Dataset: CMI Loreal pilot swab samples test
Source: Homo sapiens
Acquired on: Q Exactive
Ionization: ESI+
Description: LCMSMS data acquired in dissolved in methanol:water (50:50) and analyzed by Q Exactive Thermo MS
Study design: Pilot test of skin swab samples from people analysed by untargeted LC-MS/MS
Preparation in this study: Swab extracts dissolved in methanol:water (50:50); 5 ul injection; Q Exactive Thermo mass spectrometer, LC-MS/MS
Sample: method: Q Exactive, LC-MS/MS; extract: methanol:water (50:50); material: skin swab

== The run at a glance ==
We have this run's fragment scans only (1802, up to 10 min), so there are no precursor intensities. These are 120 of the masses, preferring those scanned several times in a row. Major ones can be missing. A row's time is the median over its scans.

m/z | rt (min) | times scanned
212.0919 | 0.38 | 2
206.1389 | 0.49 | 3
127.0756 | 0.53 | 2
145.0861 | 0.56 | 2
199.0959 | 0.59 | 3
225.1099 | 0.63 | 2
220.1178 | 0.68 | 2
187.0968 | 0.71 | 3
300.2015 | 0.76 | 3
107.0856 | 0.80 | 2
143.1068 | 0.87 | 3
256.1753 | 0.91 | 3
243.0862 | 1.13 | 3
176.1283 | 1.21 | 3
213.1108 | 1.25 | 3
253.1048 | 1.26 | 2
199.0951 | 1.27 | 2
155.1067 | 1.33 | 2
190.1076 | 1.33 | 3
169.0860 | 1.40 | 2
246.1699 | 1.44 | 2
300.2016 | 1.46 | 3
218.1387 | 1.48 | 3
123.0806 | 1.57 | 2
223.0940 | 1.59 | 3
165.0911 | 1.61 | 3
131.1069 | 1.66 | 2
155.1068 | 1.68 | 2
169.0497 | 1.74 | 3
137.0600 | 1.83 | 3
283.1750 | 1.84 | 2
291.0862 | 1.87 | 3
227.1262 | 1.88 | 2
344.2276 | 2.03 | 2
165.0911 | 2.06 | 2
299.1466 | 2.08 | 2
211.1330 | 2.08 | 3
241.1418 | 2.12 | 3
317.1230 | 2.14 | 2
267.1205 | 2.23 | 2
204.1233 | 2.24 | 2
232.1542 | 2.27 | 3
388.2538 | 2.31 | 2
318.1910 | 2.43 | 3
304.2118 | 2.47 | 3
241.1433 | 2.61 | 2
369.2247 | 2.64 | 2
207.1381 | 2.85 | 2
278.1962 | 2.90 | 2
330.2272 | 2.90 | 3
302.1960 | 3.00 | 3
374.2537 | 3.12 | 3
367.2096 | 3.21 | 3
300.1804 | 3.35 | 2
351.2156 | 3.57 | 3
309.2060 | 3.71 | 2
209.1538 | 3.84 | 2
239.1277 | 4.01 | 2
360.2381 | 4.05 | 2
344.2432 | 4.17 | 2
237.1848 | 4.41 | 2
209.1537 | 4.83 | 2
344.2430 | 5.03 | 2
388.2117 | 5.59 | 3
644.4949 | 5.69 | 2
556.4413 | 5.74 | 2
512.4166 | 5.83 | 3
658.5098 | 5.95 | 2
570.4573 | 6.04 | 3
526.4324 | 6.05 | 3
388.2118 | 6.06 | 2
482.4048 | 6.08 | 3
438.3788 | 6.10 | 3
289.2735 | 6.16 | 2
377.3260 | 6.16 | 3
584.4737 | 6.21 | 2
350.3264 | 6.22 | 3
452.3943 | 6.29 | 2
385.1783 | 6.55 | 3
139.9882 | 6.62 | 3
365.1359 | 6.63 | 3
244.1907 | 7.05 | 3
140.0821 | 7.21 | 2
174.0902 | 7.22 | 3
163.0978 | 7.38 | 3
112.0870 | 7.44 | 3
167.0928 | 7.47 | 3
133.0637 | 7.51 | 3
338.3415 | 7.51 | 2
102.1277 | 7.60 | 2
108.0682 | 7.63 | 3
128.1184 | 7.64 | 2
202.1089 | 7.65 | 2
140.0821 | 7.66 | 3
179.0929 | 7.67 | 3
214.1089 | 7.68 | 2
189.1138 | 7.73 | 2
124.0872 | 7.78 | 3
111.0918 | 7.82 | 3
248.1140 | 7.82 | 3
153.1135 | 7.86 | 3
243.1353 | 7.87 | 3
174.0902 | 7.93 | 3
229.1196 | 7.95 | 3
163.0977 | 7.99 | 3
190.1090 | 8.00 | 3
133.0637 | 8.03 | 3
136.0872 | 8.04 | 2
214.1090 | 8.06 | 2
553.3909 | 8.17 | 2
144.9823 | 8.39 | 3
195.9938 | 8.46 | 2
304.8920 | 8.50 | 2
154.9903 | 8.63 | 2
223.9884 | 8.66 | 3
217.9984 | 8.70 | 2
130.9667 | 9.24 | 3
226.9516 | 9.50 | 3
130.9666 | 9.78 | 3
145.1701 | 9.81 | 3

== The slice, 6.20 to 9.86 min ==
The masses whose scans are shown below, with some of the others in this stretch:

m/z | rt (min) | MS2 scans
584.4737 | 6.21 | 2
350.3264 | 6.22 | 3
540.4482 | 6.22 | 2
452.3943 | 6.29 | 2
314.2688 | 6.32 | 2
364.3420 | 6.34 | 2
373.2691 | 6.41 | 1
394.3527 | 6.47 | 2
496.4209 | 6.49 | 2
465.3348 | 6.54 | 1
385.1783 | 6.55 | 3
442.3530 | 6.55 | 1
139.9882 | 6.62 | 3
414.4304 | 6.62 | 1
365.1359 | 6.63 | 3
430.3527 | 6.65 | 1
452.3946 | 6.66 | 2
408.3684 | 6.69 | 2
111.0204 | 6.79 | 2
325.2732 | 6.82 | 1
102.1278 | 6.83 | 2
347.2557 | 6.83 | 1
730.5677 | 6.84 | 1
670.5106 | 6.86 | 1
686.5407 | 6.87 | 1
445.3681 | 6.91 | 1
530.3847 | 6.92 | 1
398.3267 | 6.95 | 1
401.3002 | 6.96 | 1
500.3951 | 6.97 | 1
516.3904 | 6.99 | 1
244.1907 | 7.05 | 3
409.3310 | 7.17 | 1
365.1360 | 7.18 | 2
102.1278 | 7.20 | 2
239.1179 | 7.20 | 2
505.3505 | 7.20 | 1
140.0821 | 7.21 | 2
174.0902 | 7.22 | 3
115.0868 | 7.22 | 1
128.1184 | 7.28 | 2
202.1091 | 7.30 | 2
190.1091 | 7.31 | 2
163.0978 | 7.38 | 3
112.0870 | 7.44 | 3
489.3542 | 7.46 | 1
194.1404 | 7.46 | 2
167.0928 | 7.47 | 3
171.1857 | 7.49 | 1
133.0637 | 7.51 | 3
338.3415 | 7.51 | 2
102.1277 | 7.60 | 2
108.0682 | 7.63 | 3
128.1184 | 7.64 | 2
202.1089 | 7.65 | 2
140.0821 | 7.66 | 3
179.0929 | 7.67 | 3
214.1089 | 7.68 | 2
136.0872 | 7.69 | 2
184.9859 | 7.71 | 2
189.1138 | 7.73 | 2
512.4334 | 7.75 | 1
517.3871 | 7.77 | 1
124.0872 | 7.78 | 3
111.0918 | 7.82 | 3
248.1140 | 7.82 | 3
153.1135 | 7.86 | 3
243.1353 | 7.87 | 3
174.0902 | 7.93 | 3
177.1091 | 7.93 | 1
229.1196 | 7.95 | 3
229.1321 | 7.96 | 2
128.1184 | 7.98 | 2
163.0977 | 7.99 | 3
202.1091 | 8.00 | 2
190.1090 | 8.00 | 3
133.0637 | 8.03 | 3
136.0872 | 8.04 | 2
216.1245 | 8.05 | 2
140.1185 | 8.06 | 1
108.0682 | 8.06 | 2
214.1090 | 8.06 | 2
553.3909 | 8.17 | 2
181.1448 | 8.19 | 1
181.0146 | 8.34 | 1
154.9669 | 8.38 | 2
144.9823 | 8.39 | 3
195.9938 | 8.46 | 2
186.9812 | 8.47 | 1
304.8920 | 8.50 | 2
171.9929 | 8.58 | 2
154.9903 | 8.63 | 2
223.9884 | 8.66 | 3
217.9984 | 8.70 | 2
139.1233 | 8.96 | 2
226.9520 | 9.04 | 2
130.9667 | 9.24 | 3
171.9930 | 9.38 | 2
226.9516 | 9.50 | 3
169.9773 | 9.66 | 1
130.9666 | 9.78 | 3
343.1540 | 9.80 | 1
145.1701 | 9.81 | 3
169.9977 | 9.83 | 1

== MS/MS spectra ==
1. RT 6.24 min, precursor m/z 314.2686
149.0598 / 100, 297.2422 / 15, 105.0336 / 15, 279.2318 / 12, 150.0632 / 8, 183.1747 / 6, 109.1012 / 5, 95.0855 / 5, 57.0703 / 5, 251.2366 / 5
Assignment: Composition C18H36NO3+; not identified further.

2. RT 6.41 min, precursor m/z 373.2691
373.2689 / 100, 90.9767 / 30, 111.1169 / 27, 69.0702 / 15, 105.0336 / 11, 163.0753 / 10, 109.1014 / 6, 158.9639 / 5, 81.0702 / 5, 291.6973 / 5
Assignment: Low-mass fragments fit 111.1169 C8H15+, 109.1014 C8H13+, 81.0702 C6H9+, 69.0702 C5H9+.

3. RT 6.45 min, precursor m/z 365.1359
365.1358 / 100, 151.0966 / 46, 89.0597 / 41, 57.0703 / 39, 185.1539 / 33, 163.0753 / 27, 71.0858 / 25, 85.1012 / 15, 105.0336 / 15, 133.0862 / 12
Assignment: Tentatively Di(propylene glycol) dibenzoate, CC(COCC(C)OC(=O)c1ccccc1)OC(=O)c1ccccc1 (C20H22O5, [M+Na]+). Class: Benzene and substituted derivatives. This ion alone may not settle the call.
Assigned peaks: m/z 57.0703 C4H9+; m/z 71.0858 C5H11+; m/z 85.1012 C6H13+; m/z 105.0336 C7H5O+; m/z 151.0966 C6H15O4+; m/z 163.0753 C10H11O2+; m/z 365.1358 C20H22NaO5+ precursor

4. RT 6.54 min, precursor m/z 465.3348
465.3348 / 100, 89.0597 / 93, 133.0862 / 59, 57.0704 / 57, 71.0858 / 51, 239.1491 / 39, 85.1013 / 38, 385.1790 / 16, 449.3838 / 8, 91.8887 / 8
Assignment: Best ion formula, uncertain: C29H46NaO3+. This ion alone may not settle the call.
Assigned peaks: m/z 57.0704 C4H9+; m/z 71.0858 C5H11+; m/z 85.1013 C6H13+; m/z 465.3348 C29H46NaO3+ precursor

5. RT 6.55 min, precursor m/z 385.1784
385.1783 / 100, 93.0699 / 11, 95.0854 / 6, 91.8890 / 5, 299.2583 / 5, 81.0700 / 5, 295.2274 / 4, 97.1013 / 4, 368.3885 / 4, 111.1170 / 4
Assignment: Best ion formula, uncertain: C26H25O3+. Possibly formed in the source.
Assigned peaks: m/z 81.0700 C6H9+; m/z 93.0699 C7H9+; m/z 95.0854 C7H11+; m/z 97.1013 C7H13+; m/z 111.1170 C8H15+; m/z 385.1783 C26H25O3+ precursor

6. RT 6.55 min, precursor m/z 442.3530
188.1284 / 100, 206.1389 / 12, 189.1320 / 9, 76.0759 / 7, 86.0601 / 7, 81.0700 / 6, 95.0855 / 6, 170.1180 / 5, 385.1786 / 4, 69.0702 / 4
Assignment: Ion C25H48NO5+, likely [M+H]+ of C25H47NO5; structure open.
Assigned peaks: m/z 69.0702 C5H9+; m/z 76.0759 C3H10NO+; m/z 81.0700 C6H9+; m/z 86.0601 C4H8NO+; m/z 95.0855 C7H11+; m/z 170.1180 C9H16NO2+; m/z 188.1284 C9H18NO3+; m/z 206.1389 C9H20NO4+

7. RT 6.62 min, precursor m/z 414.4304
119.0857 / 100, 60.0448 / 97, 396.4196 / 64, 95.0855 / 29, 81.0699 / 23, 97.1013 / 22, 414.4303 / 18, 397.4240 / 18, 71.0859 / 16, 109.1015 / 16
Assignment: Ion C26H56NO2+, likely [M+H]+ of C26H55NO2; structure open.
Assigned peaks: m/z 60.0448 C2H6NO+; m/z 71.0859 C5H11+; m/z 81.0699 C6H9+; m/z 95.0855 C7H11+; m/z 97.1013 C7H13+; m/z 109.1015 C8H13+; m/z 396.4196 C26H54NO+ (H2O lost); m/z 414.4303 C26H56NO2+ precursor

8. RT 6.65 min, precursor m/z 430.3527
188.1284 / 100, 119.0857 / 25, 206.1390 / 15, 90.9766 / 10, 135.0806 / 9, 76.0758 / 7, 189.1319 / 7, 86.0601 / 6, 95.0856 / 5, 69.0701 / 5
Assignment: Best ion formula, uncertain: C24H48NO5+. This ion alone may not settle the call.
Assigned peaks: m/z 69.0701 C5H9+; m/z 76.0758 C3H10NO+; m/z 86.0601 C4H8NO+; m/z 95.0856 C7H11+; m/z 119.0857 C9H11+; m/z 135.0806 C9H11O+; m/z 188.1284 C9H18NO3+; m/z 206.1390 C9H20NO4+

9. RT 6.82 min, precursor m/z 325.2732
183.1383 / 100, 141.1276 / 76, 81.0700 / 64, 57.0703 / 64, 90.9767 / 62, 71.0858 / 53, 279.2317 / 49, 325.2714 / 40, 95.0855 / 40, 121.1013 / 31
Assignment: Ion C20H37O3+, likely [M+H]+ of C20H36O3; structure open.
Assigned peaks: m/z 57.0703 C4H9+; m/z 71.0858 C5H11+; m/z 81.0700 C6H9+; m/z 95.0855 C7H11+; m/z 121.1013 C9H13+; m/z 141.1276 C9H17O+; m/z 183.1383 C11H19O2+; m/z 279.2317 C18H31O2+ (C2H6O lost); m/z 325.2714 C20H37O3+ precursor

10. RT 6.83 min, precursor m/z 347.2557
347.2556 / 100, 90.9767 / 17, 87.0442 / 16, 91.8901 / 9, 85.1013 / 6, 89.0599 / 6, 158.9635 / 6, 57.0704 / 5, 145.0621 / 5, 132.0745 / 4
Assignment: Appears at about the same time as scan 9, and the two masses fit one molecule, C20H36O3, as [M+H]+ there and [M+Na]+ here. So this ion is probably C20H36NaO3+.

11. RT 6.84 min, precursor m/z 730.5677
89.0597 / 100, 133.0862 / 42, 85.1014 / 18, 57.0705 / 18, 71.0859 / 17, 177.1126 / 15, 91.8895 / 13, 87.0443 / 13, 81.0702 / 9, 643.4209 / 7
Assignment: [M+NH4]+ of C37H76O12; a weak lead is CCCCCCCCCCCCCCCOCCOCCOCCOCCOCCOCCOCCOCCOCCOCCOCCO or something close to it. Class: Organooxygen compounds.
Assigned peaks: m/z 57.0705 C4H9+; m/z 71.0859 C5H11+; m/z 81.0702 C6H9+; m/z 85.1014 C6H13+; m/z 87.0443 C4H7O2+; m/z 89.0597 C4H9O2+; m/z 133.0862 C6H13O3+; m/z 177.1126 C8H17O4+

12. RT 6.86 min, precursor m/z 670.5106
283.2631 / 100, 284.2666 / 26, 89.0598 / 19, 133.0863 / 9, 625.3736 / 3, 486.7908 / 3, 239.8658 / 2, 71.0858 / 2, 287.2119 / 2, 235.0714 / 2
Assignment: [M+NH4]+ of C34H68O11; a weak lead is CCCCCCCCCCCCCCCC(=O)OCCOCCOCCOCCOCCOCCOCCOCCOCCO or something close to it.
Assigned peaks: m/z 89.0598 C4H9O2+; m/z 133.0863 C6H13O3+; m/z 283.2631 C18H35O2+

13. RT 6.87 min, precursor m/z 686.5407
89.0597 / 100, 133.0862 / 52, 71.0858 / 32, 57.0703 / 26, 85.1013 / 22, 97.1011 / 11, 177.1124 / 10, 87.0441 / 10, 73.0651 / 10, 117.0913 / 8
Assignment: [M+NH4]+ of C35H72O11; a weak lead is CCCCCCCCCCCCCCCOCCOCCOCCOCCOCCOCCOCCOCCOCCOCCO or something close to it. Class: Organooxygen compounds.
Assigned peaks: m/z 57.0703 C4H9+; m/z 71.0858 C5H11+; m/z 73.0651 C4H9O+; m/z 85.1013 C6H13+; m/z 87.0441 C4H7O2+; m/z 89.0597 C4H9O2+; m/z 97.1011 C7H13+; m/z 117.0913 C6H13O2+; m/z 133.0862 C6H13O3+; m/z 177.1124 C8H17O4+
Chance of each structure for C35H72O11 [M+NH4]+: CCCCCCCCCCCCCCCOCCOCCOCCOCCOCCOCCOCCOCCOCCOCCO 40%; none of these 60%

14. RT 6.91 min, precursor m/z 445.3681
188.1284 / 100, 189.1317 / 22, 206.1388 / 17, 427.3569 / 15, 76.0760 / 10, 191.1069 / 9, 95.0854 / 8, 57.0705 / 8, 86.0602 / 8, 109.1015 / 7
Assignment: Low-mass fragments fit 109.1015 C8H13+, 95.0854 C7H11+, 86.0602 C4H8NO+, 76.0760 C3H10NO+.

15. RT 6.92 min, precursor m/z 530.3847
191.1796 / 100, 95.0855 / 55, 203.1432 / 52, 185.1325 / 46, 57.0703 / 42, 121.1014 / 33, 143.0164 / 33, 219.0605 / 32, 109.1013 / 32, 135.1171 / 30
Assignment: Ion C32H52NO5+, likely [M+NH4]+ of C32H48O5; structure open. This scan alone may not settle the call.
Assigned peaks: m/z 57.0703 C4H9+; m/z 95.0855 C7H11+; m/z 109.1013 C8H13+; m/z 121.1014 C9H13+; m/z 135.1171 C10H15+; m/z 185.1325 C14H17+; m/z 191.1796 C14H23+; m/z 203.1432 C14H19O+

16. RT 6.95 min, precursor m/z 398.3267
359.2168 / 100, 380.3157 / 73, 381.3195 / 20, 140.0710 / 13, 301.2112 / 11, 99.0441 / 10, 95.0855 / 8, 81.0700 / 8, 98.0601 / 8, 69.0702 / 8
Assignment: Composition C23H44NO4+; not identified further. Some main peaks are unassigned, so the spectrum may be mixed.

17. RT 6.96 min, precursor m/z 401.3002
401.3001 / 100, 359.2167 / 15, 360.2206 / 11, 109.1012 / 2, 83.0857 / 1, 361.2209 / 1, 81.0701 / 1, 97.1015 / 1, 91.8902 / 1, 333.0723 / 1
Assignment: Low-mass fragments fit 109.1012 C8H13+, 97.1015 C7H13+, 83.0857 C6H11+, 81.0701 C6H9+.

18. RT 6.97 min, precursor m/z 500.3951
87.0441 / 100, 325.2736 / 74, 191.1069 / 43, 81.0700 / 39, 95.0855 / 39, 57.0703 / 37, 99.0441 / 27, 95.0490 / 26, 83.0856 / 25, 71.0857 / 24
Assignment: Best ion formula, uncertain: C28H54NO6+.
Assigned peaks: m/z 57.0703 C4H9+; m/z 71.0857 C5H11+; m/z 81.0700 C6H9+; m/z 83.0856 C6H11+; m/z 87.0441 C4H7O2+; m/z 95.0490 C6H7O+; m/z 95.0855 C7H11+; m/z 99.0441 C5H7O2+; m/z 191.1069 C12H15O2+; m/z 325.2736 C20H37O3+

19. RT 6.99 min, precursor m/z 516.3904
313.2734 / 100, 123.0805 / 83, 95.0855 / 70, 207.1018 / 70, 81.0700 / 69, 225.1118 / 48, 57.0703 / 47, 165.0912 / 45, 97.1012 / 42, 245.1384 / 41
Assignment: Best ion formula, uncertain: C28H54NO7+.
Assigned peaks: m/z 57.0703 C4H9+; m/z 81.0700 C6H9+; m/z 95.0855 C7H11+; m/z 97.1012 C7H13+; m/z 123.0805 C8H11O+; m/z 165.0912 C10H13O2+; m/z 207.1018 C12H15O3+; m/z 225.1118 C12H17O4+; m/z 245.1384 C12H21O5+; m/z 313.2734 C19H37O3+

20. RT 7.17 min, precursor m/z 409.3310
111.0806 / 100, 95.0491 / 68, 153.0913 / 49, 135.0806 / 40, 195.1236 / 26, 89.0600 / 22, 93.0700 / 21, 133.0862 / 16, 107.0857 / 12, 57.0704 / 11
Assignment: Ion C25H45O4+, likely [M+H]+ of C25H44O4; structure open.
Assigned peaks: m/z 57.0704 C4H9+; m/z 93.0700 C7H9+; m/z 95.0491 C6H7O+; m/z 107.0857 C8H11+; m/z 111.0806 C7H11O+; m/z 135.0806 C9H11O+; m/z 153.0913 C9H13O2+

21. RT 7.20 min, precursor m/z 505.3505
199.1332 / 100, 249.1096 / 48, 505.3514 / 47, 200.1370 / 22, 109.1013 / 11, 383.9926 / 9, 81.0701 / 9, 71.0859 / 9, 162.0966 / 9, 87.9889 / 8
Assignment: Best ion formula, uncertain: C28H50NaO6+. This ion alone may not settle the call.
Assigned peaks: m/z 71.0859 C5H11+; m/z 81.0701 C6H9+; m/z 109.1013 C8H13+; m/z 199.1332 C11H19O3+; m/z 249.1096 C12H18NaO4+; m/z 505.3514 C28H50NaO6+ precursor

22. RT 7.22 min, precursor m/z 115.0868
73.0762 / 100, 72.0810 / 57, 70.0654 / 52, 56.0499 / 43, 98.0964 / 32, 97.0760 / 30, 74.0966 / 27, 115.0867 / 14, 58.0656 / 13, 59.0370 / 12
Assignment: Ion C5H11N2O+, likely [M+H]+ of C5H10N2O; structure open.
Assigned peaks: m/z 56.0499 C3H6N+ (C2H5NO lost); m/z 58.0656 C3H8N+ (C2H3NO lost); m/z 70.0654 C4H8N+ (CH3NO lost); m/z 72.0810 C4H10N+ (HNCO lost); m/z 73.0762 C3H9N2+ (C2H2O lost); m/z 97.0760 C5H9N2+ (H2O lost); m/z 115.0867 C5H11N2O+ precursor

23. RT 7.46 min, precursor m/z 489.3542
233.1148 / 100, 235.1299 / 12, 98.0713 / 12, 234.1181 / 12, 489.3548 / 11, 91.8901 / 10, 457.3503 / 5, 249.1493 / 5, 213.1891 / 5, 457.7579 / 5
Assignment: Ion C28H50NaO5+, likely [M+Na]+ of C28H50O5; structure open. This ion alone may not settle the call.
Assigned peaks: m/z 233.1148 C12H18NaO3+; m/z 235.1299 C12H20NaO3+; m/z 249.1493 C15H21O3+; m/z 489.3548 C28H50NaO5+ precursor

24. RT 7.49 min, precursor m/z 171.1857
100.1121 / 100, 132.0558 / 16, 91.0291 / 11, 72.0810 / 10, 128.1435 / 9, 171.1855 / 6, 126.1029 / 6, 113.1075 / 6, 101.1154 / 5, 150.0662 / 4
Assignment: Ion C10H23N2+, likely [M+H]+ of C10H22N2; structure open.
Assigned peaks: m/z 72.0810 C4H10N+ (C6H13N lost); m/z 100.1121 C6H14N+ (C4H9N lost); m/z 113.1075 C6H13N2+ (C4H10 lost); m/z 128.1435 C8H18N+ (C2H5N lost); m/z 171.1855 C10H23N2+ precursor

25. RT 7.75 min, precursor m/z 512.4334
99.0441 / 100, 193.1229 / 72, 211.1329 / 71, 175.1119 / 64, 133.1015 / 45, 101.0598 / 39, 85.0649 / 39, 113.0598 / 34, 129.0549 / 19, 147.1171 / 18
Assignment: Low-mass fragments fit 147.1171 C11H15+, 133.1015 C10H13+, 129.0549 C6H9O3+, 113.0598 C6H9O2+, 101.0598 C5H9O2+, 99.0441 C5H7O2+, 85.0649 C5H9O+.

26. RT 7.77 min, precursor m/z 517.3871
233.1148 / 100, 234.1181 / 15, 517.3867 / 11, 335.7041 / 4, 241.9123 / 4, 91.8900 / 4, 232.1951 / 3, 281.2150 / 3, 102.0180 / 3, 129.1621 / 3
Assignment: Best ion formula, uncertain: C30H54NaO5+. This ion alone may not settle the call.
Assigned peaks: m/z 233.1148 C12H18NaO3+; m/z 517.3867 C30H54NaO5+ precursor

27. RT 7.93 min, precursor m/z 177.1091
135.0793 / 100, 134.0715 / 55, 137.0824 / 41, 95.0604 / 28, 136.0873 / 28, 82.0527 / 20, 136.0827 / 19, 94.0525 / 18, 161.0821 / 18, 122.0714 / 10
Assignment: Low-mass fragments fit 95.0604 C5H7N2+.

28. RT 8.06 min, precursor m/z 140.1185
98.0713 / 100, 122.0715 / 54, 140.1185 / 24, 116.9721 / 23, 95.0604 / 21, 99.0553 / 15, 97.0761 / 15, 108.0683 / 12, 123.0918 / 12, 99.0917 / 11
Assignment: Ion C7H14N3+, likely [M+H]+ of C7H13N3; structure open.
Assigned peaks: m/z 95.0604 C5H7N2+ (C2H7N lost); m/z 97.0761 C5H9N2+ (C2H5N lost); m/z 98.0713 C4H8N3+ (C3H6 lost); m/z 99.0917 C5H11N2+ (C2H3N lost); m/z 108.0683 C6H8N2+•; m/z 123.0918 C7H11N2+ (NH3 lost); m/z 140.1185 C7H14N3+ precursor

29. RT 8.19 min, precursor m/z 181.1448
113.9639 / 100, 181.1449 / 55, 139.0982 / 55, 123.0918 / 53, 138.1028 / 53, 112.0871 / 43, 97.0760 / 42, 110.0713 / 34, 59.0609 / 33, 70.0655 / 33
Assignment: Best ion formula, uncertain: C9H17N4+. This spectrum alone may not be enough to confirm it.
Assigned peaks: m/z 59.0609 C2H7N2+; m/z 70.0655 C4H8N+; m/z 97.0760 C5H9N2+ (C4H8N2 lost); m/z 110.0713 C5H8N3+ (C4H9N lost); m/z 112.0871 C5H10N3+ (C4H7N lost); m/z 123.0918 C7H11N2+ (C2H6N2 lost); m/z 138.1028 C7H12N3+ (C2H5N lost); m/z 139.0982 C6H11N4+ (C3H6 lost); m/z 181.1449 C9H17N4+ precursor

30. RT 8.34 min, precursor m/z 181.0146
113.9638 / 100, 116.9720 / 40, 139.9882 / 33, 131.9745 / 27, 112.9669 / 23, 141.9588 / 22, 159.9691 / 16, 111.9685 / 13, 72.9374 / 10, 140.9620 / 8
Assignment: Reads as inorganic or metal-containing ion.

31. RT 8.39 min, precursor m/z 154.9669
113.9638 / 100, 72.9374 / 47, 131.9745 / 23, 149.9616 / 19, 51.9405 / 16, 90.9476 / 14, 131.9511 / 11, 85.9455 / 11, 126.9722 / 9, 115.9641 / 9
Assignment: Reads as inorganic or metal-containing ion.

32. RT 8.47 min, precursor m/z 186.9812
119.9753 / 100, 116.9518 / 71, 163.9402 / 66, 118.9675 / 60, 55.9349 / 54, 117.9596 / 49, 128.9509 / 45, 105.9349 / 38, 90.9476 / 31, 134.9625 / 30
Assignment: Reads as inorganic or metal-containing ion.

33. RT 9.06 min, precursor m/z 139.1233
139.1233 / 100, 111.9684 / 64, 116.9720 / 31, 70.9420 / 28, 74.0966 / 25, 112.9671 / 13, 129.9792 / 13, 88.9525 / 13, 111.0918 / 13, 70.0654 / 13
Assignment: Best ion formula, uncertain: C8H15N2+. This spectrum alone may not be enough to confirm it.

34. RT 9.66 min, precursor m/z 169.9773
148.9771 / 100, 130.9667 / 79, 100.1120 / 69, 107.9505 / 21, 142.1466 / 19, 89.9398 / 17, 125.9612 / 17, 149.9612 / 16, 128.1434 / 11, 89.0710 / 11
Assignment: Probably not a sample metabolite as such: iron adduct ion, FeC4H6N2O2+.

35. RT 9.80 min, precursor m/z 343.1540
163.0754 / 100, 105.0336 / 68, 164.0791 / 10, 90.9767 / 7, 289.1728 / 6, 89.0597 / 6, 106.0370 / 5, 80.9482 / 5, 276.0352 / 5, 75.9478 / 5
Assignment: Formula candidates: C20H23O5+ 0.85. Assuming C20H23O5+: assigned ions: 163.0754 C10H11O2+, 105.0336 C7H5O+.

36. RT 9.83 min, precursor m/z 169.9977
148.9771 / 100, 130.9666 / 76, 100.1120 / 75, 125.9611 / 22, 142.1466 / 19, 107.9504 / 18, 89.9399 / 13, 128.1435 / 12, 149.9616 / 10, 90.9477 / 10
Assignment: Not annotated.

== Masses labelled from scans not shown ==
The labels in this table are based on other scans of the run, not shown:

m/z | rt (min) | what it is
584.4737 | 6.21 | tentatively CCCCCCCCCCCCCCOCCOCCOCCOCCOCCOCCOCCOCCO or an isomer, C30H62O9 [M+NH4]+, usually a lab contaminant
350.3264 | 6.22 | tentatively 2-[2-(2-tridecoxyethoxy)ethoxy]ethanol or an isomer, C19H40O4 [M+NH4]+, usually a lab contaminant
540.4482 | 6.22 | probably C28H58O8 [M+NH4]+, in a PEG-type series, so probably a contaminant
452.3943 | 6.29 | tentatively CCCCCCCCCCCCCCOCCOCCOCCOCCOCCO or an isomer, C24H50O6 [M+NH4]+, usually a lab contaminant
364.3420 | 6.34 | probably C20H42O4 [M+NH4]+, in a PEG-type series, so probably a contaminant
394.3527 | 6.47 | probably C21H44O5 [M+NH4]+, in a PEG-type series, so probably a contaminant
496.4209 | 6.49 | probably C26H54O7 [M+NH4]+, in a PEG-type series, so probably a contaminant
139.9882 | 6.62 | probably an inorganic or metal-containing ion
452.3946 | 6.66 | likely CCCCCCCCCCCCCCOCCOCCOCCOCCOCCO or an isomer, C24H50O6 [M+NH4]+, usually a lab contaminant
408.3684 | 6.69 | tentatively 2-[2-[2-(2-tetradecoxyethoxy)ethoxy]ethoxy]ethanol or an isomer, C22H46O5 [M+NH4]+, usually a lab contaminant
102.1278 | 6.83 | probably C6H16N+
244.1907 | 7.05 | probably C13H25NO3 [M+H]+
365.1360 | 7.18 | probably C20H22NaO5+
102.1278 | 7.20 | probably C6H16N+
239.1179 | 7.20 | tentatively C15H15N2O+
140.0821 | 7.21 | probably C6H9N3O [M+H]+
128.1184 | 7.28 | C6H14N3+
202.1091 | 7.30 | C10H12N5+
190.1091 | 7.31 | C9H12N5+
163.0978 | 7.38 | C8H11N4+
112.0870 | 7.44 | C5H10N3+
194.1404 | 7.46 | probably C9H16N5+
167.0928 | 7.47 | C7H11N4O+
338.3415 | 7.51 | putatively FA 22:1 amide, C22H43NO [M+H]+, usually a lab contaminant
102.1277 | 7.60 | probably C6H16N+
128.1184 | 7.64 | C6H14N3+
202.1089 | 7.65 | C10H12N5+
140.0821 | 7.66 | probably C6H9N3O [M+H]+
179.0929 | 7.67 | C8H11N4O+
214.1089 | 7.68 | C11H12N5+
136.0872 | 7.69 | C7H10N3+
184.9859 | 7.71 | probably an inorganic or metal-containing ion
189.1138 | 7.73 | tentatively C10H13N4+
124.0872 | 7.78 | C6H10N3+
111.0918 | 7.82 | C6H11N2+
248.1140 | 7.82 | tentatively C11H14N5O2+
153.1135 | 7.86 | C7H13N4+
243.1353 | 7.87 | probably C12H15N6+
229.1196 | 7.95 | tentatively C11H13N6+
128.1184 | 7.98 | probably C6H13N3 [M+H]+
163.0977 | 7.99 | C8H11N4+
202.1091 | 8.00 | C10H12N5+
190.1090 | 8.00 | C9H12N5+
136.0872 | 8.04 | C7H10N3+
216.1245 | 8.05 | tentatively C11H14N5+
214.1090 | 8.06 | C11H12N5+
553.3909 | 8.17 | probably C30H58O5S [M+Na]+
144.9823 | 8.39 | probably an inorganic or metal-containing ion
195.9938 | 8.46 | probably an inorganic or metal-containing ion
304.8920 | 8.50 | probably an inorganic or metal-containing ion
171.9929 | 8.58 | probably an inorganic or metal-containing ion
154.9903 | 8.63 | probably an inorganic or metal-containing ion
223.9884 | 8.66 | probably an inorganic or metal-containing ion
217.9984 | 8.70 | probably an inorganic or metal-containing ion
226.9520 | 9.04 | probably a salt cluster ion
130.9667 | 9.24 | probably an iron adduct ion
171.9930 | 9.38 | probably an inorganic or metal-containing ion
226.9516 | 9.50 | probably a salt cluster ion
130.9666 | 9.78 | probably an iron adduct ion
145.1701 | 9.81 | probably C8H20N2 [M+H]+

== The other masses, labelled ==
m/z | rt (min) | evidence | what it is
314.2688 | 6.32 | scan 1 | probably C18H36NO3+
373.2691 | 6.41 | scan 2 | unlabelled
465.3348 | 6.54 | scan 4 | tentatively C29H46NaO3+
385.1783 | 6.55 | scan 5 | tentatively C26H25O3+
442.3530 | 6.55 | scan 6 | probably C25H47NO5 [M+H]+
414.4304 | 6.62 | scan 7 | probably C26H55NO2 [M+H]+
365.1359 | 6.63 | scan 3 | tentatively Di(propylene glycol) dibenzoate, C20H22O5 [M+Na]+, usually a lab contaminant
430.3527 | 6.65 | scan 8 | tentatively C24H48NO5+
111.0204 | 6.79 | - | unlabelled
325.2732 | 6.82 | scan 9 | probably C20H36O3 [M+H]+
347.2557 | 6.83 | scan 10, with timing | probably [M+Na]+ of the molecule that gives 325.2732 (C20H36O3)
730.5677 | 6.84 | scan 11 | tentatively CCCCCCCCCCCCCCCOCCOCCOCCOCCOCCOCCOCCOCCOCCOCCOCCO or an isomer, C37H76O12 [M+NH4]+, usually a lab contaminant
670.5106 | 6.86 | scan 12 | tentatively CCCCCCCCCCCCCCCC(=O)OCCOCCOCCOCCOCCOCCOCCOCCOCCO or an isomer, C34H68O11 [M+NH4]+, usually a lab contaminant
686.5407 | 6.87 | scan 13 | tentatively CCCCCCCCCCCCCCCOCCOCCOCCOCCOCCOCCOCCOCCOCCOCCO or an isomer, C35H72O11 [M+NH4]+, usually a lab contaminant
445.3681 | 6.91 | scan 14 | unlabelled
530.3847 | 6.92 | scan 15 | probably C32H48O5 [M+NH4]+
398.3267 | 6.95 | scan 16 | probably C23H44NO4+ (the spectrum may be mixed)
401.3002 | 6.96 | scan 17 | unlabelled
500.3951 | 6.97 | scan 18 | tentatively C28H54NO6+
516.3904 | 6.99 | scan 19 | tentatively C28H54NO7+
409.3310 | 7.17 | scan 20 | probably C25H44O4 [M+H]+
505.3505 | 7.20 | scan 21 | tentatively C28H50NaO6+
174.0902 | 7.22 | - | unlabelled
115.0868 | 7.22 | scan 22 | probably C5H10N2O [M+H]+
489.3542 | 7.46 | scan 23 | probably C28H50O5 [M+Na]+
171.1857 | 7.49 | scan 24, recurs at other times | probably C10H22N2 [M+H]+ (perhaps background, or a peak's tail)
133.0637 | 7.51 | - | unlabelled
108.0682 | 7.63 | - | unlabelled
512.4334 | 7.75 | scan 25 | unlabelled
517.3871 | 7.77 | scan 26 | tentatively C30H54NaO5+
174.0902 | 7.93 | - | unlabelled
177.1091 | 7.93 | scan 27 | unlabelled
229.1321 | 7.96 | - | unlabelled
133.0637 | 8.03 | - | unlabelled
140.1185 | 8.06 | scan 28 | probably C7H13N3 [M+H]+
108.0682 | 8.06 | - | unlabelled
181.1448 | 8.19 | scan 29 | tentatively C9H17N4+
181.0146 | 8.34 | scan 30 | probably an inorganic or metal-containing ion
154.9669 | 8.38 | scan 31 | probably an inorganic or metal-containing ion
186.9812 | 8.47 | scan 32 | probably an inorganic or metal-containing ion
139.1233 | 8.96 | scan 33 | tentatively C8H15N2+
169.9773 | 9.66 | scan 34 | probably an iron adduct ion
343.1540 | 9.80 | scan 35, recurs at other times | unlabelled (perhaps background, or a peak's tail)
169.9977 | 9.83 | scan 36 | unlabelled

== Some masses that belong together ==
- At 6.82 min, 2 masses probably come from one molecule, C20H36O3: 325.2732 [M+H]+ and 347.2557 [M+Na]+.